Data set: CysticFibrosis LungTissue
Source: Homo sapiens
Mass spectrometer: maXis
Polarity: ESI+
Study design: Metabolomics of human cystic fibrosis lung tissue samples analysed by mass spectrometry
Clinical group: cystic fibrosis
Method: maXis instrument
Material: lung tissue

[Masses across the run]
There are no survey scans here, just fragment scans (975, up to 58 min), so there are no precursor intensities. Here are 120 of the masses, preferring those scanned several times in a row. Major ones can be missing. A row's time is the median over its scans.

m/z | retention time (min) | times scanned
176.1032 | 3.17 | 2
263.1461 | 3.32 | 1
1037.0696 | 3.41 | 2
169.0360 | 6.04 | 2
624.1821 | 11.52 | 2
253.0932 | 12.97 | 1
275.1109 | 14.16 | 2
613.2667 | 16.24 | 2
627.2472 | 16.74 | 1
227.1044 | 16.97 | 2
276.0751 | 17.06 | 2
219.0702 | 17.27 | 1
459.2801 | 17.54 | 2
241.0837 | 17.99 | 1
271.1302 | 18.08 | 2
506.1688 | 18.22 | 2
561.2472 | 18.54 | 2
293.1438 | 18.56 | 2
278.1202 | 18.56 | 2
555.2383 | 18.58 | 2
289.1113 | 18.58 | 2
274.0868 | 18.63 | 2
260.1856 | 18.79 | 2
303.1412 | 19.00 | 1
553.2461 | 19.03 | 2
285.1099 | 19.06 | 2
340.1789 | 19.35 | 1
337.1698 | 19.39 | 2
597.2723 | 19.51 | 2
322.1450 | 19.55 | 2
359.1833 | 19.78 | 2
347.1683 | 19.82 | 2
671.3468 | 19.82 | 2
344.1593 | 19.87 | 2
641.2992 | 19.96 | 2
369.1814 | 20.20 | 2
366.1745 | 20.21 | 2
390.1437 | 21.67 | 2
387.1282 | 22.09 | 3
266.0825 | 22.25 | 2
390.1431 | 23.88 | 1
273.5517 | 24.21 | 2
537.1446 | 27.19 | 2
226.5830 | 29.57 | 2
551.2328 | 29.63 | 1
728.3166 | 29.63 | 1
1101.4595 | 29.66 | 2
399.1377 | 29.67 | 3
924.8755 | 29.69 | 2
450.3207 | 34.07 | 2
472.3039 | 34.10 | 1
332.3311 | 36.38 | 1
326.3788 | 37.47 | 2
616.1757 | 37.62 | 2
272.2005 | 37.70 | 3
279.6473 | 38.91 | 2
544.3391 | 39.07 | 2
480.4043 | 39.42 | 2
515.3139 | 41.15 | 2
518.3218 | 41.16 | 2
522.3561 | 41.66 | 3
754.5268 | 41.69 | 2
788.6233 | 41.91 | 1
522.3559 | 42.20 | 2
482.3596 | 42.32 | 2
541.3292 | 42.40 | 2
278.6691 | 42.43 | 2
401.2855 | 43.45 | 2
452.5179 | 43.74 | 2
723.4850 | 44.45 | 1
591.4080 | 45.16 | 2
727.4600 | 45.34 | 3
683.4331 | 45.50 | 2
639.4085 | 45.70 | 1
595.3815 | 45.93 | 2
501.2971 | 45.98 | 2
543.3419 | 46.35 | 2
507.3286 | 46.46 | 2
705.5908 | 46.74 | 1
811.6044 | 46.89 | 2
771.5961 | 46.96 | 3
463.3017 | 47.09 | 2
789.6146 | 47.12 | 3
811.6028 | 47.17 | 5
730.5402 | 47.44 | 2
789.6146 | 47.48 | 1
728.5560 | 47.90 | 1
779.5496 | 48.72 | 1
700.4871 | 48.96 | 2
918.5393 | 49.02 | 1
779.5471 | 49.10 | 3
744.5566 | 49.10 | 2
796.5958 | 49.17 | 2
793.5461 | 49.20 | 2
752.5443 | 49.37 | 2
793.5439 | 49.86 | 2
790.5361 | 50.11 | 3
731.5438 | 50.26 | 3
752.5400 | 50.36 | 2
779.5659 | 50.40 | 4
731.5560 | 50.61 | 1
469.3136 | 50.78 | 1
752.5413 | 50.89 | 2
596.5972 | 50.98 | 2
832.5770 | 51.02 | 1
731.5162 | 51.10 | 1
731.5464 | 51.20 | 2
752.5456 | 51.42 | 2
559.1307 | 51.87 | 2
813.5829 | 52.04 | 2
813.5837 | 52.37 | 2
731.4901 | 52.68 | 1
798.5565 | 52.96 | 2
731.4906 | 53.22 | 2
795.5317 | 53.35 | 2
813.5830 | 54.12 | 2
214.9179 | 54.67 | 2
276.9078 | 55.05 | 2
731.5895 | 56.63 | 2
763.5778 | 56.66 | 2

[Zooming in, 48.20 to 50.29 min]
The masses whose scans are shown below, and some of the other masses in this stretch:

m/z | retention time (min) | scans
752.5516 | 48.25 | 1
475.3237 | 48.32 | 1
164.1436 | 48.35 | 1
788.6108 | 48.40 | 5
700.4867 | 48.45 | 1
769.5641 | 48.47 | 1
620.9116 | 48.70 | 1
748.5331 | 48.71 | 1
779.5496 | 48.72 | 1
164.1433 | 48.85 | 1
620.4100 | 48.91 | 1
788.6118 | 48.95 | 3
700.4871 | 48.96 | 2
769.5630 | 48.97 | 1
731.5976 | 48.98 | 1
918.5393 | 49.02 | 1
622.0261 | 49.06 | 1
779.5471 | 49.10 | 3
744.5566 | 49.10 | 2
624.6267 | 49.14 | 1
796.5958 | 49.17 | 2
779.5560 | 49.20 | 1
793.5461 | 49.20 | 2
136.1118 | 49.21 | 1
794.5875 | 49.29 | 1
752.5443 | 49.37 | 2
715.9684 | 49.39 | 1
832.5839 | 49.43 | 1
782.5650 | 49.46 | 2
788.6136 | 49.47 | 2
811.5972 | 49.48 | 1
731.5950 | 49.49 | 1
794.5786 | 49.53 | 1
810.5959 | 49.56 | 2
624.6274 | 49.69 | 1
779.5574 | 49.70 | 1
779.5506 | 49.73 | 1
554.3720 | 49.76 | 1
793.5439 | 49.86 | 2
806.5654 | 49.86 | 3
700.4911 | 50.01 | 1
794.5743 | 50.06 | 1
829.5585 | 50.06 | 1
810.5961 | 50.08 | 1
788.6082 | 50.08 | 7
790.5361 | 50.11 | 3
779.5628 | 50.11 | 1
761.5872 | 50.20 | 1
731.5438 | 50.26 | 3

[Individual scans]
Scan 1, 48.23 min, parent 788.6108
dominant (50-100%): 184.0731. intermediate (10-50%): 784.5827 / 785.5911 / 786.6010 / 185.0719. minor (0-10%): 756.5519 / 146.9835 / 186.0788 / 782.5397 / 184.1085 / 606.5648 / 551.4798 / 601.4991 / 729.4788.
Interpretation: Ion C44H87NO8P+, likely [M+H]+ of C44H86NO8P; structure open. (p = 0.91). Class: Glycerophospholipids.
Peak formulas, by exact mass: 146.9835 C4H4O4P+; 184.1085 C6H19NO3P+; 551.4798 C31H68O5P+

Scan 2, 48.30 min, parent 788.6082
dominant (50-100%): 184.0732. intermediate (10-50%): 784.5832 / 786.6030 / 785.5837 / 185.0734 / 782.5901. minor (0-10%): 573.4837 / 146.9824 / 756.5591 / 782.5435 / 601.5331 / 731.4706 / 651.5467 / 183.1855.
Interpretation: Tentative composition C44H87NO8P+. A better scan would help confirm this. (p = 0.73).
Peak formulas, by exact mass: 601.5331 C36H74O4P+ loss of C8H13NO4; 651.5467 C40H76O4P+ loss of C4H11NO4

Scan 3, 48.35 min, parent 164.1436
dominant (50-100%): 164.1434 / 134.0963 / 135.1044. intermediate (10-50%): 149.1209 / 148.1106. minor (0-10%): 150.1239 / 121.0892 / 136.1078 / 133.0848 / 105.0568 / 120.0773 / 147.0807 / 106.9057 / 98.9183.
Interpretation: Ion C11H18N+, likely [M+H]+ of C11H17N; structure open. (p = 0.97).
Peak formulas, by exact mass: 134.0963 C9H12N+ loss of C2H6; 148.1106 C10H14N+ loss of CH4; 164.1434 C11H18N+ precursor

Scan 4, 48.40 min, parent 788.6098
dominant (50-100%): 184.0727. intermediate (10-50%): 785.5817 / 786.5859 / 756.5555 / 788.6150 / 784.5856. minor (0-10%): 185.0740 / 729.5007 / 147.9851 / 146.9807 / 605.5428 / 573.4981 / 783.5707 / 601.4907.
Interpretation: Ion C44H87NO8P+, likely [M+H]+ of C44H86NO8P; structure open. (p = 0.75).
Peak formulas, by exact mass: 573.4981 C34H70O4P+; 788.6150 C44H87NO8P+ precursor

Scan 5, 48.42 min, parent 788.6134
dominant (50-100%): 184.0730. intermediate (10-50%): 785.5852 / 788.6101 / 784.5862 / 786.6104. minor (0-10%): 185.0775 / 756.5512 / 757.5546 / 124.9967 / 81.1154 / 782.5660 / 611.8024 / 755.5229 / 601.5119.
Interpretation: Ion C44H87NO8P+, likely [M+H]+ of C44H86NO8P; structure open. (p = 0.84) Class: Glycerophospholipids.

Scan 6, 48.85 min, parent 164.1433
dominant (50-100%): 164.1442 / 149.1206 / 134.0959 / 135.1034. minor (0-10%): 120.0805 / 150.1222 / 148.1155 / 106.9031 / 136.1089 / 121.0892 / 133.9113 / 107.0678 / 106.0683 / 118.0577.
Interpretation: Ion C11H18N+, likely [M+H]+ of C11H17N; structure open. (p = 0.96).
Peak formulas, by exact mass: 120.0805 C8H10N+ loss of C3H8; 134.0959 C9H12N+ loss of C2H6; 164.1442 C11H18N+ precursor

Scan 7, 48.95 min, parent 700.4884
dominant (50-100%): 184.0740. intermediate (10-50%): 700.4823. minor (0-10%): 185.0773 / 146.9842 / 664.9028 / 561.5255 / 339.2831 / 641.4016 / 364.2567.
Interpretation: Ion C38H71NO8P+, likely [M+H]+ of C38H70NO8P; structure open. (p = 0.94) Class: Glycerophospholipids.

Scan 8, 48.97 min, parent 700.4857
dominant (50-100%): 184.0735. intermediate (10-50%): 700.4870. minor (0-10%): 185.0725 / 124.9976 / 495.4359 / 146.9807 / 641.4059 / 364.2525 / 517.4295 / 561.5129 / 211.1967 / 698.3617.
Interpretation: Ion C38H71NO8P+, likely [M+H]+ of C38H70NO8P; structure open. (p = 0.89) Class: Glycerophospholipids. A better scan would help confirm this.

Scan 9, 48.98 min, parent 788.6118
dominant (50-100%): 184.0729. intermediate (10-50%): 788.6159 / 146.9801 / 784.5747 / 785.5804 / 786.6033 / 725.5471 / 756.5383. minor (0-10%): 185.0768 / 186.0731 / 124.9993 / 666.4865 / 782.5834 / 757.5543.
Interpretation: Ion C44H87NO8P+, likely [M+H]+ of C44H86NO8P; structure open. (p = 0.80). Class: Glycerophospholipids.
Peak formulas, by exact mass: 124.9993 C2H6O4P+; 725.5471 C42H78O7P+; 788.6159 C44H87NO8P+ precursor

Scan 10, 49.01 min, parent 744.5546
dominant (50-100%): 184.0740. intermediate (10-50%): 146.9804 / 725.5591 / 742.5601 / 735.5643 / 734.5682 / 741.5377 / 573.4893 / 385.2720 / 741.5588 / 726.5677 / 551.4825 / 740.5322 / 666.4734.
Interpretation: Tentative composition C41H79NO8P+.

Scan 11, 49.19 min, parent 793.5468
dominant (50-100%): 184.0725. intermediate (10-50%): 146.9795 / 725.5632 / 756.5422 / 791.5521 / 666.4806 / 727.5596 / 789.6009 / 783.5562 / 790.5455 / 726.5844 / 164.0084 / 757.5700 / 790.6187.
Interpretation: Tentatively the lipid PC 36:7 (C44H74NO8P, [M+NH4]+).

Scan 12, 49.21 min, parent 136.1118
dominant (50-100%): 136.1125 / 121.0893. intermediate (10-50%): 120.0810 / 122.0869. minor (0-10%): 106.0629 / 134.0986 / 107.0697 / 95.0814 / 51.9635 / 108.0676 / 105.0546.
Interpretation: The ion is C9H14N+. (p = 1.00). Class: Pyridines and derivatives.
Peak formulas, by exact mass: 120.0810 C8H10N+ loss of CH4; 136.1125 C9H14N+ precursor

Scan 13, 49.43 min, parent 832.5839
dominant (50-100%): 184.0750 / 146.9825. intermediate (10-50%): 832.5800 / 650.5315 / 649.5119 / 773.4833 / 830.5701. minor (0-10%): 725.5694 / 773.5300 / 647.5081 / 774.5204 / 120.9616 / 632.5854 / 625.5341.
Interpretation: Ion C48H83NO8P+, likely [M+H]+ of C48H82NO8P; structure open. (p = 0.75). Class: Glycerophospholipids.
Peak formulas, by exact mass: 146.9825 C4H4O4P+; 832.5800 C48H83NO8P+ precursor

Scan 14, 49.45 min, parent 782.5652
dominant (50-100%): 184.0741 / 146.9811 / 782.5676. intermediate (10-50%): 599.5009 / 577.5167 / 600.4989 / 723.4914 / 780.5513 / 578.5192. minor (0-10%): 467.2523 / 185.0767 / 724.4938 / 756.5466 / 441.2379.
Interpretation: The ion is C42H82NNaO8P+. (p = 0.97). Class: Glycerophospholipids.
Peak formulas, by exact mass: 146.9811 C2H5NaO4P+; 441.2379 C21H39NaO6P+; 467.2523 C23H41NaO6P+; 600.4989 C36H67NNaO4+ loss of C6H15O4P; 723.4914 C39H73NaO8P+ loss of C3H9N; 724.4938 C38H72NNaO8P+ loss of C4H10; 782.5676 C42H82NNaO8P+ precursor

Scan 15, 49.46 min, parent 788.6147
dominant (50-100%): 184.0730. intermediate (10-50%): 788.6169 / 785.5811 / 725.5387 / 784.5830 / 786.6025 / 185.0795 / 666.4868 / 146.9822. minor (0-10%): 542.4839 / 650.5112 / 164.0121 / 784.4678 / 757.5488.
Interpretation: Ion C44H87NO8P+, likely [M+H]+ of C44H86NO8P; structure open. (p = 0.76). Class: Glycerophospholipids.
Peak formulas, by exact mass: 185.0795 C9H13O4+; 650.5112 C35H73NO7P+ loss of C9H14O; 788.6169 C44H87NO8P+ precursor

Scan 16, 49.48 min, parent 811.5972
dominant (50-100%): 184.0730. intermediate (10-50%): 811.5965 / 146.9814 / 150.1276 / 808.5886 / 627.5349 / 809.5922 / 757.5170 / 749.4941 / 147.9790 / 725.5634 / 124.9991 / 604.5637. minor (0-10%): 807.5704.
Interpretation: Tentatively the lipid PC 38:4 (C46H84NO8P, [M+H]+). The selected precursor is its M+1 isotope peak. (p = 0.67)

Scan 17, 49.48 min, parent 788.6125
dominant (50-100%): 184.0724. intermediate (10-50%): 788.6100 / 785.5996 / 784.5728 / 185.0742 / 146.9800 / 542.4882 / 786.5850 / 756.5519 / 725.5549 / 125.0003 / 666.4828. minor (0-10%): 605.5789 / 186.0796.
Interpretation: Ion C44H87NO8P+, likely [M+H]+ of C44H86NO8P; structure open. (p = 0.78). Class: Glycerophospholipids.
Peak formulas, by exact mass: 125.0003 C2H6O4P+; 725.5549 C42H78O7P+; 788.6100 C44H87NO8P+ precursor

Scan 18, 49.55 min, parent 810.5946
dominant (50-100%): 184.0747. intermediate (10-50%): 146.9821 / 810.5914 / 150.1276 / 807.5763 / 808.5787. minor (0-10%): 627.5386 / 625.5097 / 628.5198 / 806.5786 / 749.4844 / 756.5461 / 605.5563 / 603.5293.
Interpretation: Likely the lipid PC 38:4 (C46H84NO8P, [M+H]+). (p = 0.75).
Peak formulas, by exact mass: 150.1276 C10H16N+; 605.5563 C39H73O4+; 627.5386 C41H71O4+ loss of C5H14NO4P

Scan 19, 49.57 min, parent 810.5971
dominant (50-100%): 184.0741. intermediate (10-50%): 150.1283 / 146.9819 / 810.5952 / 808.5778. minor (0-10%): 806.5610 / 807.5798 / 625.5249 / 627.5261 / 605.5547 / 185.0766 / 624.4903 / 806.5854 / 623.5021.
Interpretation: Ion C46H85NO8P+, likely [M+H]+ of C46H84NO8P; structure open. (p = 0.85). Class: Glycerophospholipids.
Peak formulas, by exact mass: 150.1283 C10H16N+; 605.5547 C39H73O4+; 810.5952 C46H85NO8P+ precursor

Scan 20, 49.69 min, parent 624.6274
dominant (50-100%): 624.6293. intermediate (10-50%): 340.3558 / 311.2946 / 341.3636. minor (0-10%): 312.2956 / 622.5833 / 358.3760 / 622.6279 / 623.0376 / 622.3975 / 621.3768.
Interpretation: Tentatively 2-[2-hydroxyethyl(octadecyl)amino]ethyl octadecanoate, CCCCCCCCCCCCCCCCCCN(CCO)CCOC(=O)CCCCCCCCCCCCCCCCC or a related isomer (C40H81NO3, [M+H]+). (p = 0.67). Class: Fatty Acyls.
Peak formulas, by exact mass: 311.2946 C20H39O2+; 340.3558 C22H46NO+; 624.6293 C40H82NO3+ precursor

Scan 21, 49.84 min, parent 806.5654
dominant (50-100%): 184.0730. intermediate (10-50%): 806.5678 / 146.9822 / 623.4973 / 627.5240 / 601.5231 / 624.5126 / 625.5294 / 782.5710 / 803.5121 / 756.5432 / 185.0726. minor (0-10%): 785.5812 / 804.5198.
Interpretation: Ion C46H81NO8P+, likely [M+H]+ of C46H80NO8P; structure open. (p = 0.75). Class: Glycerophospholipids.
Peak formulas, by exact mass: 601.5231 C39H69O4+; 806.5678 C46H81NO8P+ precursor

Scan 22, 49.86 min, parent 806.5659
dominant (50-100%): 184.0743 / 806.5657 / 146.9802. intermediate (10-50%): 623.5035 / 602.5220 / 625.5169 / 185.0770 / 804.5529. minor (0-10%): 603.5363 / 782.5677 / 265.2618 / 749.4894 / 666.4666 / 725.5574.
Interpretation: Ion C46H81NO8P+, likely [M+H]+ of C46H80NO8P; structure open. (p = 0.75). Class: Glycerophospholipids.
Peak formulas, by exact mass: 603.5363 C39H71O4+; 806.5657 C46H81NO8P+ precursor

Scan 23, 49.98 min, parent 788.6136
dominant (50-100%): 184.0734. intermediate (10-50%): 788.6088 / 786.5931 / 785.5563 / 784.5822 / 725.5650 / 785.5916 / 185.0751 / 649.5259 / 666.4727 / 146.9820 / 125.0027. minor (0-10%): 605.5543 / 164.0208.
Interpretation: Ion C44H87NO8P+, likely [M+H]+ of C44H86NO8P; structure open.

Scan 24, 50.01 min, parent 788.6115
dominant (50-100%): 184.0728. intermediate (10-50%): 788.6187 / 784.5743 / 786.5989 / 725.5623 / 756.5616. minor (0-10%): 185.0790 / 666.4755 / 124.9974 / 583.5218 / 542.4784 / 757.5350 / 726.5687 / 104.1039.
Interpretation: Ion C44H87NO8P+, likely [M+H]+ of C44H86NO8P; structure open. (p = 0.85). Class: Glycerophospholipids.
Peak formulas, by exact mass: 542.4784 C32H64NO5+; 583.5218 C36H72O3P+; 788.6187 C44H87NO8P+ precursor

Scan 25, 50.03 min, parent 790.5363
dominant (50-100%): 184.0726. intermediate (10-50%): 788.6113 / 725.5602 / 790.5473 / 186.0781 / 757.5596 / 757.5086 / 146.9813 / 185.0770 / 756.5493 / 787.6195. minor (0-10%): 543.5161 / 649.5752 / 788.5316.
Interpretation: Ion C45H77NO8P+, likely [M+H]+ of C45H76NO8P; structure open.

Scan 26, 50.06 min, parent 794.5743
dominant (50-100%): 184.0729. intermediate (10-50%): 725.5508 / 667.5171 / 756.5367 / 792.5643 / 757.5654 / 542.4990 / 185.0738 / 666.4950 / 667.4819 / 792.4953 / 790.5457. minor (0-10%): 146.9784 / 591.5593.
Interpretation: Tentative composition C45H81NO8P+. (p = 0.58).
Peak formulas, by exact mass: 667.4819 C42H68O4P+; 725.5508 C42H78O7P+ loss of C3H3NO

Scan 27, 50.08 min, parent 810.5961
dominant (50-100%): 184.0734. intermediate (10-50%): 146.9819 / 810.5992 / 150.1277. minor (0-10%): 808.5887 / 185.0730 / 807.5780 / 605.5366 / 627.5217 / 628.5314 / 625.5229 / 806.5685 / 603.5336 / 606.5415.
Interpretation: Ion C46H85NO8P+, likely [M+H]+ of C46H84NO8P; structure open. (p = 0.90). Class: Glycerophospholipids.
Peak formulas, by exact mass: 150.1277 C10H16N+; 810.5992 C46H85NO8P+ precursor

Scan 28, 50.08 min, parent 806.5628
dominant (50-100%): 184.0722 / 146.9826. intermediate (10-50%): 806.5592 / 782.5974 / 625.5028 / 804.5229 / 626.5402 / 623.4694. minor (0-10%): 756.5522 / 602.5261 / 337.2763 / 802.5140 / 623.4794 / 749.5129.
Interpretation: Ion C46H81NO8P+, likely [M+H]+ of C46H80NO8P; structure open. (p = 0.75). Class: Glycerophospholipids.
Peak formulas, by exact mass: 146.9826 C4H4O4P+; 337.2763 C21H37O3+; 749.5129 C43H74O8P+ loss of C3H7N; 756.5522 C42H79NO8P+ loss of C4H2

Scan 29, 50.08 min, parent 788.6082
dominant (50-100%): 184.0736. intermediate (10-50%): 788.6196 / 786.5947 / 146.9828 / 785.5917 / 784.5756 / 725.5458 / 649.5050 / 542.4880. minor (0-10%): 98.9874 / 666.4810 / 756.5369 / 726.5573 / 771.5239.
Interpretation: Tentative composition C44H87NO8P+. (p = 0.58).
Peak formulas, by exact mass: 146.9828 C4H4O4P+; 725.5458 C42H78O7P+; 788.6196 C44H87NO8P+ precursor

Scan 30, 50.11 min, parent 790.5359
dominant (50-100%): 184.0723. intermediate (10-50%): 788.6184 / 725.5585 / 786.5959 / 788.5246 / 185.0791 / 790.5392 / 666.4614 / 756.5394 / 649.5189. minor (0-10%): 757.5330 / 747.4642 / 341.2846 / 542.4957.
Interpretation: Tentative composition C45H77NO8P+. (p = 0.75). Class: Glycerophospholipids.
Peak formulas, by exact mass: 185.0791 C9H13O4+; 341.2846 C24H37O+; 542.4957 C36H64NO2+; 649.5189 C43H69O4+ loss of C2H8NO4P; 790.5392 C45H77NO8P+ precursor

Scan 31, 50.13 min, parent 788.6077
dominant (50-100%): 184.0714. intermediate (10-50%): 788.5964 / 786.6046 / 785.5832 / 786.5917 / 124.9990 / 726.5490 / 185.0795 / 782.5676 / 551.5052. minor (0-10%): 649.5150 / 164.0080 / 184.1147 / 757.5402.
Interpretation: Tentative composition C44H87NO8P+. (p = 0.58).
Peak formulas, by exact mass: 124.9990 C2H6O4P+; 185.0795 C9H13O4+; 551.5052 C35H67O4+; 649.5150 C36H74O7P+ loss of C8H13NO; 726.5490 C41H77NO7P+

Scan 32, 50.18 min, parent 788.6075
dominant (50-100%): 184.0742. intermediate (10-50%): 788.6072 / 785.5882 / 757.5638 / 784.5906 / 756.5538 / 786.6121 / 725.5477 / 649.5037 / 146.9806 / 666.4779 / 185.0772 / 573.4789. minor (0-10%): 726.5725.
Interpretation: Tentatively the lipid PC 36:1 (C44H86NO8P, [M+H]+). A better scan would help confirm this. (p = 0.70).
Peak formulas, by exact mass: 725.5477 C42H78O7P+; 726.5725 C42H81NO6P+ loss of C2H6O2

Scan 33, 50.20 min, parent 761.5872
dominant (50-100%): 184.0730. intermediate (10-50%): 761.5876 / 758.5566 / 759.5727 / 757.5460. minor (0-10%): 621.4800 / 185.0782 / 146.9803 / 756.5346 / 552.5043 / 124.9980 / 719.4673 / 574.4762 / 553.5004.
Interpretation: Tentatively the lipid PC 34:1 (C42H82NO8P, [M+H]+). The selected precursor is its M+1 isotope peak. (p = 0.63)

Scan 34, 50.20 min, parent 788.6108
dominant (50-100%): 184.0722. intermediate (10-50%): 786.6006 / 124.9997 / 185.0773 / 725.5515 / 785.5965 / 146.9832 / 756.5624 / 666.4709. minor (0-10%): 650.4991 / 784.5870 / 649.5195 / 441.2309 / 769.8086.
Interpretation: Ion C44H87NO8P+, likely [M+H]+ of C44H86NO8P; structure open. (p = 0.82). Class: Glycerophospholipids.
Peak formulas, by exact mass: 124.9997 C2H6O4P+; 146.9832 C4H4O4P+; 649.5195 C36H74O7P+ loss of C8H13NO; 725.5515 C42H78O7P+

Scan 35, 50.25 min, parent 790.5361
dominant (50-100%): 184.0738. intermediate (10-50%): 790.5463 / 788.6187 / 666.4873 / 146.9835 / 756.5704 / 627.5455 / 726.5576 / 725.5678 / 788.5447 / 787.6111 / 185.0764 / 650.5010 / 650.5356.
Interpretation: Tentative composition C45H77NO8P+. (p = 0.65).
Peak formulas, by exact mass: 146.9835 C4H4O4P+; 790.5463 C45H77NO8P+ precursor

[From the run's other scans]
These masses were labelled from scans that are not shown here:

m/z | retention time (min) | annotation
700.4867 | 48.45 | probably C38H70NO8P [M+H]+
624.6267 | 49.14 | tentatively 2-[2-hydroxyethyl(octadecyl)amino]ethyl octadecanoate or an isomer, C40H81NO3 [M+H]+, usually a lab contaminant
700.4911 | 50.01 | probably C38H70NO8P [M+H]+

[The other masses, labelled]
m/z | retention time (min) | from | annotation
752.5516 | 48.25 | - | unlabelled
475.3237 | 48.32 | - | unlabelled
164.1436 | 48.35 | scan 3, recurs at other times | probably C11H17N [M+H]+ (perhaps background, or a peak's tail)
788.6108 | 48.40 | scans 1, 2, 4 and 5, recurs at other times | probably C44H86NO8P [M+H]+ (perhaps background, or a peak's tail)
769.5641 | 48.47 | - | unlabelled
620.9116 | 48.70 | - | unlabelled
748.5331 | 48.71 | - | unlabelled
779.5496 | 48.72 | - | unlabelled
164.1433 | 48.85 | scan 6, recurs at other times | probably C11H17N [M+H]+ (perhaps background, or a peak's tail)
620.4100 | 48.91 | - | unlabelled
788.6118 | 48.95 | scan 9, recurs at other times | probably C44H86NO8P [M+H]+ (perhaps background, or a peak's tail)
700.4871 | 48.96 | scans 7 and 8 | probably C38H70NO8P [M+H]+
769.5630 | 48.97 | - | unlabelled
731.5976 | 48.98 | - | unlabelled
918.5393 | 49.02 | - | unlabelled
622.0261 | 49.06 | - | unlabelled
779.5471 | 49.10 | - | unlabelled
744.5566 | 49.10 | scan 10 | tentatively C41H79NO8P+
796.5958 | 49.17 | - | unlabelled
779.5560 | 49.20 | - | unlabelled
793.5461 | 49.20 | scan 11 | tentatively PC 36:7, C44H74NO8P [M+NH4]+
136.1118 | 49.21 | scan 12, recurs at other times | C9H14N+ (perhaps background, or a peak's tail)
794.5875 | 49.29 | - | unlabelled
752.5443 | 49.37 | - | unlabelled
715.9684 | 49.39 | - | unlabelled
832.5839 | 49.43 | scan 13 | probably C48H82NO8P [M+H]+
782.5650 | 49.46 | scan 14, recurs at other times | C42H82NNaO8P+ (perhaps background, or a peak's tail)
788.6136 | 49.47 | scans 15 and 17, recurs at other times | probably C44H86NO8P [M+H]+ (perhaps background, or a peak's tail)
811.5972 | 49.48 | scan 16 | perhaps an isotope peak of C46H85NO8P+
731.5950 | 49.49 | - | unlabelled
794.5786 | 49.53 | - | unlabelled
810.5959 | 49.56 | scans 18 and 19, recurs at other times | likely PC 38:4, C46H84NO8P [M+H]+ (perhaps background, or a peak's tail)
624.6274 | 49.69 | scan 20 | tentatively 2-[2-hydroxyethyl(octadecyl)amino]ethyl octadecanoate or an isomer, C40H81NO3 [M+H]+, usually a lab contaminant
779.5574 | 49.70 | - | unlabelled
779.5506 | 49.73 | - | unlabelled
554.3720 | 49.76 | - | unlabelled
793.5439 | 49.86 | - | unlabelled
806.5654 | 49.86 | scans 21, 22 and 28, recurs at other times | probably C46H80NO8P [M+H]+ (perhaps background, or a peak's tail)
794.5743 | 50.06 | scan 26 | tentatively C45H81NO8P+
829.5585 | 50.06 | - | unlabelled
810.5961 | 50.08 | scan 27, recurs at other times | probably C46H84NO8P [M+H]+ (perhaps background, or a peak's tail)
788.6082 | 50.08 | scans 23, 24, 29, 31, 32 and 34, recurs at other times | tentatively PC 36:1, C44H86NO8P [M+H]+ (perhaps background, or a peak's tail)
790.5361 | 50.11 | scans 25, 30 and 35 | probably C45H76NO8P [M+H]+
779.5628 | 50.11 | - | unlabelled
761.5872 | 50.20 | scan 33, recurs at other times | perhaps an isotope peak of C42H83NO8P+ (perhaps background, or a peak's tail)
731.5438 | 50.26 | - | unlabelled